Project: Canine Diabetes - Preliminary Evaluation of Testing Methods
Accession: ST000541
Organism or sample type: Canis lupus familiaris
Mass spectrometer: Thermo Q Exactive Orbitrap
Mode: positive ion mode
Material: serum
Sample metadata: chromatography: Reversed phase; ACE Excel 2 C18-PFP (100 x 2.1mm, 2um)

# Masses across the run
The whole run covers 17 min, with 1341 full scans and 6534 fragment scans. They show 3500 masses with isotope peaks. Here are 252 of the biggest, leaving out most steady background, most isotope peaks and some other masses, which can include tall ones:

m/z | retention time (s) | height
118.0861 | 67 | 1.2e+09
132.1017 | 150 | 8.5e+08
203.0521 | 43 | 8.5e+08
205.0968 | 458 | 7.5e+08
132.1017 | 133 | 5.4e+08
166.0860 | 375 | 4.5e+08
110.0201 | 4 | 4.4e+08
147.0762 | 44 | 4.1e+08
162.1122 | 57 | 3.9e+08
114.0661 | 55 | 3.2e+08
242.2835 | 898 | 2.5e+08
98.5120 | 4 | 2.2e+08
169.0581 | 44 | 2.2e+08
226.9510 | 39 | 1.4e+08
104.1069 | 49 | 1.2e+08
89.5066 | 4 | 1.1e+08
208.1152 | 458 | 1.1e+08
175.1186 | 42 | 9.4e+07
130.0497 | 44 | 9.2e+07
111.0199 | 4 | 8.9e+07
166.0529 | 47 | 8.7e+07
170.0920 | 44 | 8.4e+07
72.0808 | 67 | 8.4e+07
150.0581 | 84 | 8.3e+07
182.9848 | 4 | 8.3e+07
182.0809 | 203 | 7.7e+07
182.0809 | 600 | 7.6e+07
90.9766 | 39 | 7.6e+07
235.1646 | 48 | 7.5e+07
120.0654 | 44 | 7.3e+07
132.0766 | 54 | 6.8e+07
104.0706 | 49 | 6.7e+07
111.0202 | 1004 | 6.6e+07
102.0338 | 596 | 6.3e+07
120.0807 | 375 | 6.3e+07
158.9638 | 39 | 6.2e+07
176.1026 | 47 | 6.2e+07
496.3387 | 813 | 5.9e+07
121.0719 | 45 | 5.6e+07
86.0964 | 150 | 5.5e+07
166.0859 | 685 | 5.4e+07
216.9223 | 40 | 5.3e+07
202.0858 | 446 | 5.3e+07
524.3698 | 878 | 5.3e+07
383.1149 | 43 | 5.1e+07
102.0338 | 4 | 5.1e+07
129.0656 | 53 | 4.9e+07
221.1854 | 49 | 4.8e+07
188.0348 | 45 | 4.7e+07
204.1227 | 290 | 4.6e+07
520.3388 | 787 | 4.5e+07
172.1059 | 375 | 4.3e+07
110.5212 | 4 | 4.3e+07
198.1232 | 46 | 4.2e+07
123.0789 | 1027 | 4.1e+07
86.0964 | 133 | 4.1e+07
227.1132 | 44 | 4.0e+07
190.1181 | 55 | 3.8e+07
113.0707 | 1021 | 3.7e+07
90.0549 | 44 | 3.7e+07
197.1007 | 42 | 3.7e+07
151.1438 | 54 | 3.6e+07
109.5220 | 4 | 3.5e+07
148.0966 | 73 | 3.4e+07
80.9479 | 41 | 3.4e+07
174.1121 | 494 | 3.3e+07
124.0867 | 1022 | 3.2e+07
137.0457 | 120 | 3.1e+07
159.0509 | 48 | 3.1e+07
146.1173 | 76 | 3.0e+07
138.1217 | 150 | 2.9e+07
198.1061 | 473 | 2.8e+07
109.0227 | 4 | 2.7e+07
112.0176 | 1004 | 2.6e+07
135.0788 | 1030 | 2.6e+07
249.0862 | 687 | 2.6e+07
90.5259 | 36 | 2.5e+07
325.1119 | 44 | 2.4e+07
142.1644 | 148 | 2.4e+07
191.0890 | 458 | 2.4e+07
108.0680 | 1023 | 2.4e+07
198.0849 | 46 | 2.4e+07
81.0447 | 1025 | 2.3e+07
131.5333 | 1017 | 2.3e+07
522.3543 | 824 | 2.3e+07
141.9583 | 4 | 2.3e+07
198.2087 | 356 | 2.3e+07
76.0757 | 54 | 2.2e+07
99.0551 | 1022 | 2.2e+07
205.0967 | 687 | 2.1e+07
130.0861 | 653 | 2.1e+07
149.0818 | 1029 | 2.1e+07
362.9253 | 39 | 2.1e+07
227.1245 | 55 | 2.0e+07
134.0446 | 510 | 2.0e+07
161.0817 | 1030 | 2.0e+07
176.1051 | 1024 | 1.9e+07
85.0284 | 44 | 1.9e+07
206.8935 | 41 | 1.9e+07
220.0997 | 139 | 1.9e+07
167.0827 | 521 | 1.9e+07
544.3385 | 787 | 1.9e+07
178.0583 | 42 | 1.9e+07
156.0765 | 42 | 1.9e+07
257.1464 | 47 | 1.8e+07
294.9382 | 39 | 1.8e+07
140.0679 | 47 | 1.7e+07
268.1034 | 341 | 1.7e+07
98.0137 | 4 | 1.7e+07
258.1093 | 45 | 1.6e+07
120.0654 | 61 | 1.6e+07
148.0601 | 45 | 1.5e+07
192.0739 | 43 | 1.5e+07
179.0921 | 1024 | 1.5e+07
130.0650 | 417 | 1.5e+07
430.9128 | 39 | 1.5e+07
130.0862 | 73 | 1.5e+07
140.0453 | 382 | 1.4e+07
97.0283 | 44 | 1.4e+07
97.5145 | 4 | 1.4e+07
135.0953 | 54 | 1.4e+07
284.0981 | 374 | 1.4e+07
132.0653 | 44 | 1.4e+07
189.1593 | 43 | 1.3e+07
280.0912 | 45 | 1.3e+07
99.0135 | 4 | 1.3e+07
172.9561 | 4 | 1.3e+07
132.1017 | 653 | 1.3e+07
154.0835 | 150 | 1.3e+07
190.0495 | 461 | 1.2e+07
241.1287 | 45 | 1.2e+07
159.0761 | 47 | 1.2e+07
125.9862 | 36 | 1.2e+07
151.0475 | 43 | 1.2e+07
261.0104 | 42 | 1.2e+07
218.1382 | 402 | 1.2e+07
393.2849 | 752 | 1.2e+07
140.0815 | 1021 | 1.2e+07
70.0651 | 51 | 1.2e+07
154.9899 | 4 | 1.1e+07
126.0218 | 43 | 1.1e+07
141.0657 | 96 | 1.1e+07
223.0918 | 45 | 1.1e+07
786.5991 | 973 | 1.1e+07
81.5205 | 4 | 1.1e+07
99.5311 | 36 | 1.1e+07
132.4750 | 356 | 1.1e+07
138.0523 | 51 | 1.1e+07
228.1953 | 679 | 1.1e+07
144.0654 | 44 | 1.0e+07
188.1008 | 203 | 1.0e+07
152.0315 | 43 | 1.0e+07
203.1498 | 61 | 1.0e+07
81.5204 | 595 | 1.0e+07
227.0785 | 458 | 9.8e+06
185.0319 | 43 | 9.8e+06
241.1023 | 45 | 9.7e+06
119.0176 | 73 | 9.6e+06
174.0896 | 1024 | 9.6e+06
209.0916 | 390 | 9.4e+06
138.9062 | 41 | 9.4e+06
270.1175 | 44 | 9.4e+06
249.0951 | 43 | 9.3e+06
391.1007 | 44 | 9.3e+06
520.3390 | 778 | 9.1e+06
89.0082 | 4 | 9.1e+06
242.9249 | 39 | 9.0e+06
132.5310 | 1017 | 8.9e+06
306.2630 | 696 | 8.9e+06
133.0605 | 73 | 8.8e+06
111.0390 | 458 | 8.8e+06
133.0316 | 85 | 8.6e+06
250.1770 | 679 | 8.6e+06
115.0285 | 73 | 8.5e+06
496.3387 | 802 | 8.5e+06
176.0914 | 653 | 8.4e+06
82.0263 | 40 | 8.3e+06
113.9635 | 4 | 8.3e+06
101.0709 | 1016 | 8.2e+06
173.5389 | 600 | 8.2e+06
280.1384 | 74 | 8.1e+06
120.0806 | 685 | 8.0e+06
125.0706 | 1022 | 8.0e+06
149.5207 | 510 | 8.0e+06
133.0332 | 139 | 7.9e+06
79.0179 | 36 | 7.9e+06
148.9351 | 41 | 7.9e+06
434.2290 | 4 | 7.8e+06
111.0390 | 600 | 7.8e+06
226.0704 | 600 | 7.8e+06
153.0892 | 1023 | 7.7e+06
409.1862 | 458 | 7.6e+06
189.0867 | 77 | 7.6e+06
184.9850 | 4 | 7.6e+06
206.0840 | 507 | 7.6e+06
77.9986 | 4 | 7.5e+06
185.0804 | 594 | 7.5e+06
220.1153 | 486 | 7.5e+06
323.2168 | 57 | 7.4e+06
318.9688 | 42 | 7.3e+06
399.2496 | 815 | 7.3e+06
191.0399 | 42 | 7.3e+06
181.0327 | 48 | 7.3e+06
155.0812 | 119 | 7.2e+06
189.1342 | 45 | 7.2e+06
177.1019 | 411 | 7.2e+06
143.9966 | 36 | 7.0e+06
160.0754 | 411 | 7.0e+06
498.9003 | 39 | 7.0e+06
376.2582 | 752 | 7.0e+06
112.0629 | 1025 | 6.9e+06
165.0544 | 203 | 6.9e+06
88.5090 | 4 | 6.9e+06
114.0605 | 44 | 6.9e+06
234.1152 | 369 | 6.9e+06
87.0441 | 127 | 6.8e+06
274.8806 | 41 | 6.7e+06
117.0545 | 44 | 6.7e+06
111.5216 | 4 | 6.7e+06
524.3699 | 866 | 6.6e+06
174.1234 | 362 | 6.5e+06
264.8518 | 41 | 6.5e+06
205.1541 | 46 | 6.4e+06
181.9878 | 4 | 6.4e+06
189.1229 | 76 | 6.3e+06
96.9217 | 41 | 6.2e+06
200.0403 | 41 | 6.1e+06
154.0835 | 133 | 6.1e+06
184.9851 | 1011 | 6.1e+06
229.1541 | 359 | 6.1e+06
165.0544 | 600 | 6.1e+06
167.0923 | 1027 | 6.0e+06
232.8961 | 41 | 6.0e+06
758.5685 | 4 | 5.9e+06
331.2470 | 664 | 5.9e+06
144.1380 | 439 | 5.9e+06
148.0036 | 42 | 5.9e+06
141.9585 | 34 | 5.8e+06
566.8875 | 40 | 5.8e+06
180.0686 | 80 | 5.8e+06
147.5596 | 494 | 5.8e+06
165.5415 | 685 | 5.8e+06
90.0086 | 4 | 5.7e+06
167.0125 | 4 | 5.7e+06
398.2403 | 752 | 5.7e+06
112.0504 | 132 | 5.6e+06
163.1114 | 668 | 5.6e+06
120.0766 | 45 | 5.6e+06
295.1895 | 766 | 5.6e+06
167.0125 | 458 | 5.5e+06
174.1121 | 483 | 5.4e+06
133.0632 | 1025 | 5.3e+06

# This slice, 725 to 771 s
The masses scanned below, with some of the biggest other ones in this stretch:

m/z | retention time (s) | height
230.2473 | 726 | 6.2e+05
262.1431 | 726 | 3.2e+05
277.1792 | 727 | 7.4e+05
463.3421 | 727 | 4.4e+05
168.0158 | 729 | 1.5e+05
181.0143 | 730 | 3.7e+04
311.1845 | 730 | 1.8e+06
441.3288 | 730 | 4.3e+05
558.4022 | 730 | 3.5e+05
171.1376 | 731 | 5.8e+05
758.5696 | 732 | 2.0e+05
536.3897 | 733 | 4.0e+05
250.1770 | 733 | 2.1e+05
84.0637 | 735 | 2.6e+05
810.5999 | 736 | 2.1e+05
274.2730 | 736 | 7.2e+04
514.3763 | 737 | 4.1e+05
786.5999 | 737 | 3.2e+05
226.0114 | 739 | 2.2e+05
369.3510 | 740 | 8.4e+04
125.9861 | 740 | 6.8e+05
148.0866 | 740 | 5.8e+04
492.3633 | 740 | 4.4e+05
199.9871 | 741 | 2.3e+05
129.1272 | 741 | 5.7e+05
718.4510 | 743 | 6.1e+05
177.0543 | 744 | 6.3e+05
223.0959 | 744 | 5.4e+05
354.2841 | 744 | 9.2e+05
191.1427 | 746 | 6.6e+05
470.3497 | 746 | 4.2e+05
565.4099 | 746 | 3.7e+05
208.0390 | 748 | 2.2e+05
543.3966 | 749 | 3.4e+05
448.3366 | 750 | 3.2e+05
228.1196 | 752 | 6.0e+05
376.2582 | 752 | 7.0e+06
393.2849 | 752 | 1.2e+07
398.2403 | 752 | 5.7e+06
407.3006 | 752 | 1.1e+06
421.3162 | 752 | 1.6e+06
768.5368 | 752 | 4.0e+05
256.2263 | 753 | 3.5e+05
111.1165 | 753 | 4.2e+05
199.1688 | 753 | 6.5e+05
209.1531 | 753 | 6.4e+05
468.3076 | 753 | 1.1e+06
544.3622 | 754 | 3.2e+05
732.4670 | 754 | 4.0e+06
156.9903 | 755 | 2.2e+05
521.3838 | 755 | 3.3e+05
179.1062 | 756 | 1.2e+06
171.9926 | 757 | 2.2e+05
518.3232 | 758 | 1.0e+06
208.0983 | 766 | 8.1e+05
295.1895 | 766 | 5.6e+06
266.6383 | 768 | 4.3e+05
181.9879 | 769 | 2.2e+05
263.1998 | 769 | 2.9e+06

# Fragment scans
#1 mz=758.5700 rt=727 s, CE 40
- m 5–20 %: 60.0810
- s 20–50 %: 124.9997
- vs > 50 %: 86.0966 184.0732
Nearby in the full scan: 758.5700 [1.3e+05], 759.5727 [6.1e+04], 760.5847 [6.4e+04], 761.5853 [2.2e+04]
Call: Lipid: PC 34:2 (C42H80NO8P, [M+H]+).
Peak assignments:
  60.0810 = C3H10N+
  86.0966 = C5H12N+
  124.9997 = C2H6O4P+
  184.0732 = C5H15NO4P+

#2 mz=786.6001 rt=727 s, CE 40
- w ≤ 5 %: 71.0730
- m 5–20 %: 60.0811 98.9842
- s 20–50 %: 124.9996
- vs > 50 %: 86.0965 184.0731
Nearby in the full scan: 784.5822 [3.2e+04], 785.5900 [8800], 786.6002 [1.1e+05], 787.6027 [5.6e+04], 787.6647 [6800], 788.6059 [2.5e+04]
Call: Level 3: PC 36:2 | C44H84NO8P | [M+H]+.
Peak assignments:
  60.0811 = C3H10N+
  86.0965 = C5H12N+
  98.9842 = H4O4P+
  124.9996 = C2H6O4P+
  184.0731 = C5H15NO4P+

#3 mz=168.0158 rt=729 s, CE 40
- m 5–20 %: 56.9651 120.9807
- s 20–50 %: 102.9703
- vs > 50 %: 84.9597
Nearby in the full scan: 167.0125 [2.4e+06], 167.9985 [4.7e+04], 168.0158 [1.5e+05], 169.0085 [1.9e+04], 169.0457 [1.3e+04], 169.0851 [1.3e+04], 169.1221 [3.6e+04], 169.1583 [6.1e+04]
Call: Likely inorganic or metal-containing ion. Estimated probability 0.80.

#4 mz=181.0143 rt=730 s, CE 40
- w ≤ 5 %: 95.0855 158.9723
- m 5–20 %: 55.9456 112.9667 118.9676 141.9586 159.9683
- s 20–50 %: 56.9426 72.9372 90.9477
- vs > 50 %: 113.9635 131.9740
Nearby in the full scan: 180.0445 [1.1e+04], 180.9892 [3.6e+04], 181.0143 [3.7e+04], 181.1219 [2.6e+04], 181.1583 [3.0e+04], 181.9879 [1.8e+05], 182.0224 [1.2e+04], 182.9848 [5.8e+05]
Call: Likely inorganic or metal-containing ion. Estimated probability 0.80. The spectrum may be mixed.

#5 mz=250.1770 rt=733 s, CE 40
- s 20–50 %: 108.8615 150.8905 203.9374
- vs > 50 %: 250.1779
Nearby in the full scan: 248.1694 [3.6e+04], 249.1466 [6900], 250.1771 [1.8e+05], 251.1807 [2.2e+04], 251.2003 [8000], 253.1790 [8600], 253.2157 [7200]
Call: Best ion formula, uncertain: C13H25NNaO2+. This ion alone may not settle the call.

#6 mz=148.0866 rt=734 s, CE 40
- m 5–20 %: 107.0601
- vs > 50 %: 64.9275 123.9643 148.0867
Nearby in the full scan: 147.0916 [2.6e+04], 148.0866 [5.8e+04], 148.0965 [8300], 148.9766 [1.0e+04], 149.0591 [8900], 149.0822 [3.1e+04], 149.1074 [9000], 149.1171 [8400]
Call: Likely inorganic or metal-containing ion. Estimated probability 0.80.

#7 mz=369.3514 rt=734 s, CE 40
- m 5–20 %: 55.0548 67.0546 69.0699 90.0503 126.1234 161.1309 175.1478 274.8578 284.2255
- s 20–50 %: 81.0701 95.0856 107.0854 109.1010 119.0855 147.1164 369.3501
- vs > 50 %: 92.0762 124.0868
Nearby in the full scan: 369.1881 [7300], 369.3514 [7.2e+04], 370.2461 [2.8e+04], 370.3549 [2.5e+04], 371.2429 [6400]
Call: The ion is C27H45+. This scan alone may not settle the call.

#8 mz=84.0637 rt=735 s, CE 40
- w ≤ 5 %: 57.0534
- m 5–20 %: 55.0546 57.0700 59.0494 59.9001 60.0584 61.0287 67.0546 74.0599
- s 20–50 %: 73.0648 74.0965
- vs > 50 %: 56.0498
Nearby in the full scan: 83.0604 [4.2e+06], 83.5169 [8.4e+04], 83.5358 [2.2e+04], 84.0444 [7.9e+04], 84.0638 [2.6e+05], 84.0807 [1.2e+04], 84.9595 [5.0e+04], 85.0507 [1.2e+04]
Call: Best ion formula, uncertain: C4H7N2+. What was isolated is the M+1 isotope of that ion. Estimated probability 0.81.

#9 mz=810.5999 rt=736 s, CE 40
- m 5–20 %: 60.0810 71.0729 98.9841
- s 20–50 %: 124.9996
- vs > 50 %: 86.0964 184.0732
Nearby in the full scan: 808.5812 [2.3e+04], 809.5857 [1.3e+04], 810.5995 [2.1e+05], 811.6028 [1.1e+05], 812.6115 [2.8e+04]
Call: Lipid: PC 38:4 (C46H84NO8P, [M+H]+).
Peak assignments:
  60.0810 = C3H10N+
  86.0964 = C5H12N+
  98.9841 = H4O4P+
  124.9996 = C2H6O4P+
  184.0732 = C5H15NO4P+

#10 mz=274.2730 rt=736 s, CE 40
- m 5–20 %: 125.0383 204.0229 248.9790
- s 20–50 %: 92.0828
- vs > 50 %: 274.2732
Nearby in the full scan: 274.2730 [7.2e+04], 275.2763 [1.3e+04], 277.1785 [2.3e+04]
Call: Best ion formula, uncertain: C16H36NO2+. This scan alone may not settle the call.

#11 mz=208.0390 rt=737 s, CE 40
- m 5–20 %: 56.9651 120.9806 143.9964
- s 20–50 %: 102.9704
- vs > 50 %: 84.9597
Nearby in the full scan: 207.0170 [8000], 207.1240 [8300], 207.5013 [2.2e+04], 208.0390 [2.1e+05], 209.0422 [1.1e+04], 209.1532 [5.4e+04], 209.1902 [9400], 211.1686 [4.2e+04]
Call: Likely inorganic or metal-containing ion. Estimated probability 0.80.

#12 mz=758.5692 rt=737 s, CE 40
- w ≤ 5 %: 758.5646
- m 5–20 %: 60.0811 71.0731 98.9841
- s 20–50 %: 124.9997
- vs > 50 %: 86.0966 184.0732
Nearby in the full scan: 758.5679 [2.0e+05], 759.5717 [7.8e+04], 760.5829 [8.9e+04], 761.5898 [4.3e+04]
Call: Lipid: PC 34:2 (C42H80NO8P, [M+H]+).
Peak assignments:
  60.0811 = C3H10N+
  86.0966 = C5H12N+
  98.9841 = H4O4P+
  124.9997 = C2H6O4P+
  184.0732 = C5H15NO4P+
  758.5646 = precursor

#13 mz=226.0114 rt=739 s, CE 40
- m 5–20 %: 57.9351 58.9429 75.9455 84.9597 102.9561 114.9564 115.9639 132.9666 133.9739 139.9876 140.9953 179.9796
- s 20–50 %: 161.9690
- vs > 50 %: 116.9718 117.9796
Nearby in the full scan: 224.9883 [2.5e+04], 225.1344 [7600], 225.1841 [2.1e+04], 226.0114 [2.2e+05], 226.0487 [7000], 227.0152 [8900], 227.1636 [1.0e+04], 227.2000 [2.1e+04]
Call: Likely inorganic or metal-containing ion. Estimated probability 0.80.

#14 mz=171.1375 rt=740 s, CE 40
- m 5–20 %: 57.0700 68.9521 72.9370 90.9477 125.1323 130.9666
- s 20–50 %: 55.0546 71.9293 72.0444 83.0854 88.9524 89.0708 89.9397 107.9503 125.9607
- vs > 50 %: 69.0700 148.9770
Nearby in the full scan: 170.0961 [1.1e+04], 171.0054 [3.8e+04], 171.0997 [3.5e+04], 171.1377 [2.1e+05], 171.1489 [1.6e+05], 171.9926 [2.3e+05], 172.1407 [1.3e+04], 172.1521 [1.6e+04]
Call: Likely formula C10H18O2 ([M+H]+, ion C10H19O2+). Some main peaks are unassigned, so the spectrum may be mixed. The spectrum may be mixed.

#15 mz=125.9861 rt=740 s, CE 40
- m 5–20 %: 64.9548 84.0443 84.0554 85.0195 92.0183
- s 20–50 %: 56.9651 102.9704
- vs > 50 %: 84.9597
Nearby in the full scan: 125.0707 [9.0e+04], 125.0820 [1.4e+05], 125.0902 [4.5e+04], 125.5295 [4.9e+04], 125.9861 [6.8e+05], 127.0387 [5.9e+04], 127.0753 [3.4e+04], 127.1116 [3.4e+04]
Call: Likely inorganic or metal-containing ion. Estimated probability 0.80.

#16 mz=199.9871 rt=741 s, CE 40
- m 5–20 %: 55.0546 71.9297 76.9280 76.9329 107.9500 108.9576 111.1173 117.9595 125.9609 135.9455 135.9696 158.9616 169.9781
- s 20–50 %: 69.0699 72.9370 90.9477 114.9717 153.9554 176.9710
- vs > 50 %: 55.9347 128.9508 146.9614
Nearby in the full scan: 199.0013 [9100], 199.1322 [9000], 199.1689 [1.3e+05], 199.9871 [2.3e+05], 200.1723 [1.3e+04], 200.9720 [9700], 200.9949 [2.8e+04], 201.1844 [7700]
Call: Likely inorganic or metal-containing ion. Estimated probability 0.80.

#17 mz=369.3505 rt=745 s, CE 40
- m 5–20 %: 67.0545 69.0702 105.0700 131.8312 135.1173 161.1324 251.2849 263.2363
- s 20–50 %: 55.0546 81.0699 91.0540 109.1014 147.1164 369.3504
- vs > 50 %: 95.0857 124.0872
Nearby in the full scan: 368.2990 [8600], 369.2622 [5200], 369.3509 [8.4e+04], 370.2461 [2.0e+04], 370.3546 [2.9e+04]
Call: The ion is C27H45+. Estimated probability 0.94.
Peak assignments:
  55.0546 = C4H7+
  67.0545 = C5H7+
  69.0702 = C5H9+
  81.0699 = C6H9+
  91.0540 = C7H7+
  95.0857 = C7H11+
  105.0700 = C8H9+
  109.1014 = C8H13+
  135.1173 = C10H15+
  147.1164 = C11H15+
  161.1324 = C12H17+
  369.3504 = precursor

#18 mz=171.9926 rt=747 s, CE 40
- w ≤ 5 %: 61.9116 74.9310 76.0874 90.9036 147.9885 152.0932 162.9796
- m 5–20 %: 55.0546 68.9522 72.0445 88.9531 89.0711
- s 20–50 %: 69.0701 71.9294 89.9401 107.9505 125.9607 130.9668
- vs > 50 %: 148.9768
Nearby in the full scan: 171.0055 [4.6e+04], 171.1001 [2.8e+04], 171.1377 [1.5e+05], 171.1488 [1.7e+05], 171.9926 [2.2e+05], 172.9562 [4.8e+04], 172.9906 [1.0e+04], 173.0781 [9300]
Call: Likely inorganic or metal-containing ion. Estimated probability 0.80.

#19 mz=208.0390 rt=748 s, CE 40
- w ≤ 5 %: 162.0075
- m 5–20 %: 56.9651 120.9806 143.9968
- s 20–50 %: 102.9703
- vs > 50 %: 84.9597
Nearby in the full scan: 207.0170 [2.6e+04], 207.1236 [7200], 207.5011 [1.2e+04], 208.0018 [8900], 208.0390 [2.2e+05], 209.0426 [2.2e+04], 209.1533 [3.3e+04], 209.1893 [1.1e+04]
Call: Likely inorganic or metal-containing ion. Estimated probability 0.80.

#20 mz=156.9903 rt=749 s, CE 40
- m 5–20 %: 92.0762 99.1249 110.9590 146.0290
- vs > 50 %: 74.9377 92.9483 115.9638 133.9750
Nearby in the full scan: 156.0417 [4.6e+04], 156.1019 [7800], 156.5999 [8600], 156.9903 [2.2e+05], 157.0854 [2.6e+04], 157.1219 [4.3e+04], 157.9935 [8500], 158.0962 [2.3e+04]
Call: Likely inorganic or metal-containing ion. Estimated probability 0.80.

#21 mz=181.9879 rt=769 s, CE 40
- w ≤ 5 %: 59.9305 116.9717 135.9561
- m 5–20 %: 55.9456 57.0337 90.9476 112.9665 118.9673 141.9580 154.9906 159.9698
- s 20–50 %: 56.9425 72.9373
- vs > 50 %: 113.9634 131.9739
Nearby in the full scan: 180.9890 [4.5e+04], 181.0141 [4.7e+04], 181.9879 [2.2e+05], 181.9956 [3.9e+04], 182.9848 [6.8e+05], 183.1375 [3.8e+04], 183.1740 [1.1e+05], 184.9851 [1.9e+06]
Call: Likely inorganic or metal-containing ion. Estimated probability 0.80.

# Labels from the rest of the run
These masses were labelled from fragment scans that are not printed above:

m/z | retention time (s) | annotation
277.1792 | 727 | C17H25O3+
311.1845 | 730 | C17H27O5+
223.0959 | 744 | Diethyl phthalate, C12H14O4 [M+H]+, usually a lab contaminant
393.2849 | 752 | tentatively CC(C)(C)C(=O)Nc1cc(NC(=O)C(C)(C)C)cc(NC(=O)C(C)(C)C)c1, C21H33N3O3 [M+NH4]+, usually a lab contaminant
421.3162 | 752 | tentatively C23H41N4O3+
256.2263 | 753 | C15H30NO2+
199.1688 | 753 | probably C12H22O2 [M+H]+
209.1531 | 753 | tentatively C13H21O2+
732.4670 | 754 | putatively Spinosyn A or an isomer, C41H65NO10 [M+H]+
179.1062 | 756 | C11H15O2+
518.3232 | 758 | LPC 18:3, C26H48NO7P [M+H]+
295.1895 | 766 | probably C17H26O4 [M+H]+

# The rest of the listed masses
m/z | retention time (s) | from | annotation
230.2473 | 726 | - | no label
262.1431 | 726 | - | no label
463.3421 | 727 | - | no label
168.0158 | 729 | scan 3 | probably an inorganic or metal-containing ion
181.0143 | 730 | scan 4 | probably an inorganic or metal-containing ion
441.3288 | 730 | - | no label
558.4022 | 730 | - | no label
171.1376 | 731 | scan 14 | probably C10H18O2 [M+H]+ (the spectrum may be mixed)
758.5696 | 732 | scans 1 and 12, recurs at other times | PC 34:2, C42H80NO8P [M+H]+ (perhaps background, or a peak's tail)
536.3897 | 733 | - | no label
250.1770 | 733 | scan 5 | tentatively C13H25NNaO2+
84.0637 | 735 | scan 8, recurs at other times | perhaps an isotope peak of C4H7N2+ (perhaps background, or a peak's tail)
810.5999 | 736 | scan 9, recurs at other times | PC 38:4, C46H84NO8P [M+H]+ (perhaps background, or a peak's tail)
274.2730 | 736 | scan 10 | tentatively C16H36NO2+
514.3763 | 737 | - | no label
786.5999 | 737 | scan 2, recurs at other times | PC 36:2, C44H84NO8P [M+H]+ (perhaps background, or a peak's tail)
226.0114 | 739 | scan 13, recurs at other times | probably an inorganic or metal-containing ion (perhaps background, or a peak's tail)
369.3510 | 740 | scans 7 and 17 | probably C27H45+
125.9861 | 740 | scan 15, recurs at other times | probably an inorganic or metal-containing ion (perhaps background, or a peak's tail)
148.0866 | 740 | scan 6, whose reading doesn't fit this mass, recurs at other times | no label (perhaps background, or a peak's tail)
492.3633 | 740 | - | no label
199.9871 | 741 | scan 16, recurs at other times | probably an inorganic or metal-containing ion (perhaps background, or a peak's tail)
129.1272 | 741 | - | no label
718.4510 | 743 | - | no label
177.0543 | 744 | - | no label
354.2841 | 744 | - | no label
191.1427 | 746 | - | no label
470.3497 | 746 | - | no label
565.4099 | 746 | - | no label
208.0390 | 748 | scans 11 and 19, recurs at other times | probably an inorganic or metal-containing ion (perhaps background, or a peak's tail)
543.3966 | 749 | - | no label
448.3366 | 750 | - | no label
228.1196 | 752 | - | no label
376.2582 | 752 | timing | probably [M+H]+ of the molecule that gives 393.2849 (C21H33N3O3), usually a lab contaminant
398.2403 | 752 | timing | probably [M+Na]+ of the molecule that gives 393.2849 (C21H33N3O3), usually a lab contaminant
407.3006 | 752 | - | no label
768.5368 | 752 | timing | probably [2M+NH4]+ of the molecule that gives 393.2849 (C21H33N3O3), usually a lab contaminant
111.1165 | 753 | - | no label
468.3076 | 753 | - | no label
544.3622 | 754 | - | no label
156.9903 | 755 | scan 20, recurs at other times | probably an inorganic or metal-containing ion (perhaps background, or a peak's tail)
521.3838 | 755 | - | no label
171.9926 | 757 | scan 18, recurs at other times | probably an inorganic or metal-containing ion (perhaps background, or a peak's tail)
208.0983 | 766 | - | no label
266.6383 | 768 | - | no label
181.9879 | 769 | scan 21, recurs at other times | probably an inorganic or metal-containing ion (perhaps background, or a peak's tail)
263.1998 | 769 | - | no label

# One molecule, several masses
- At 752 s, 4 masses probably come from one molecule, tentatively CC(C)(C)C(=O)Nc1cc(NC(=O)C(C)(C)C)cc(NC(=O)C(C)(C)C)c1 (C21H33N3O3), usually a lab contaminant: 393.2849 [M+NH4]+, 376.2582 [M+H]+, 398.2403 [M+Na]+ and 768.5368 [2M+NH4]+.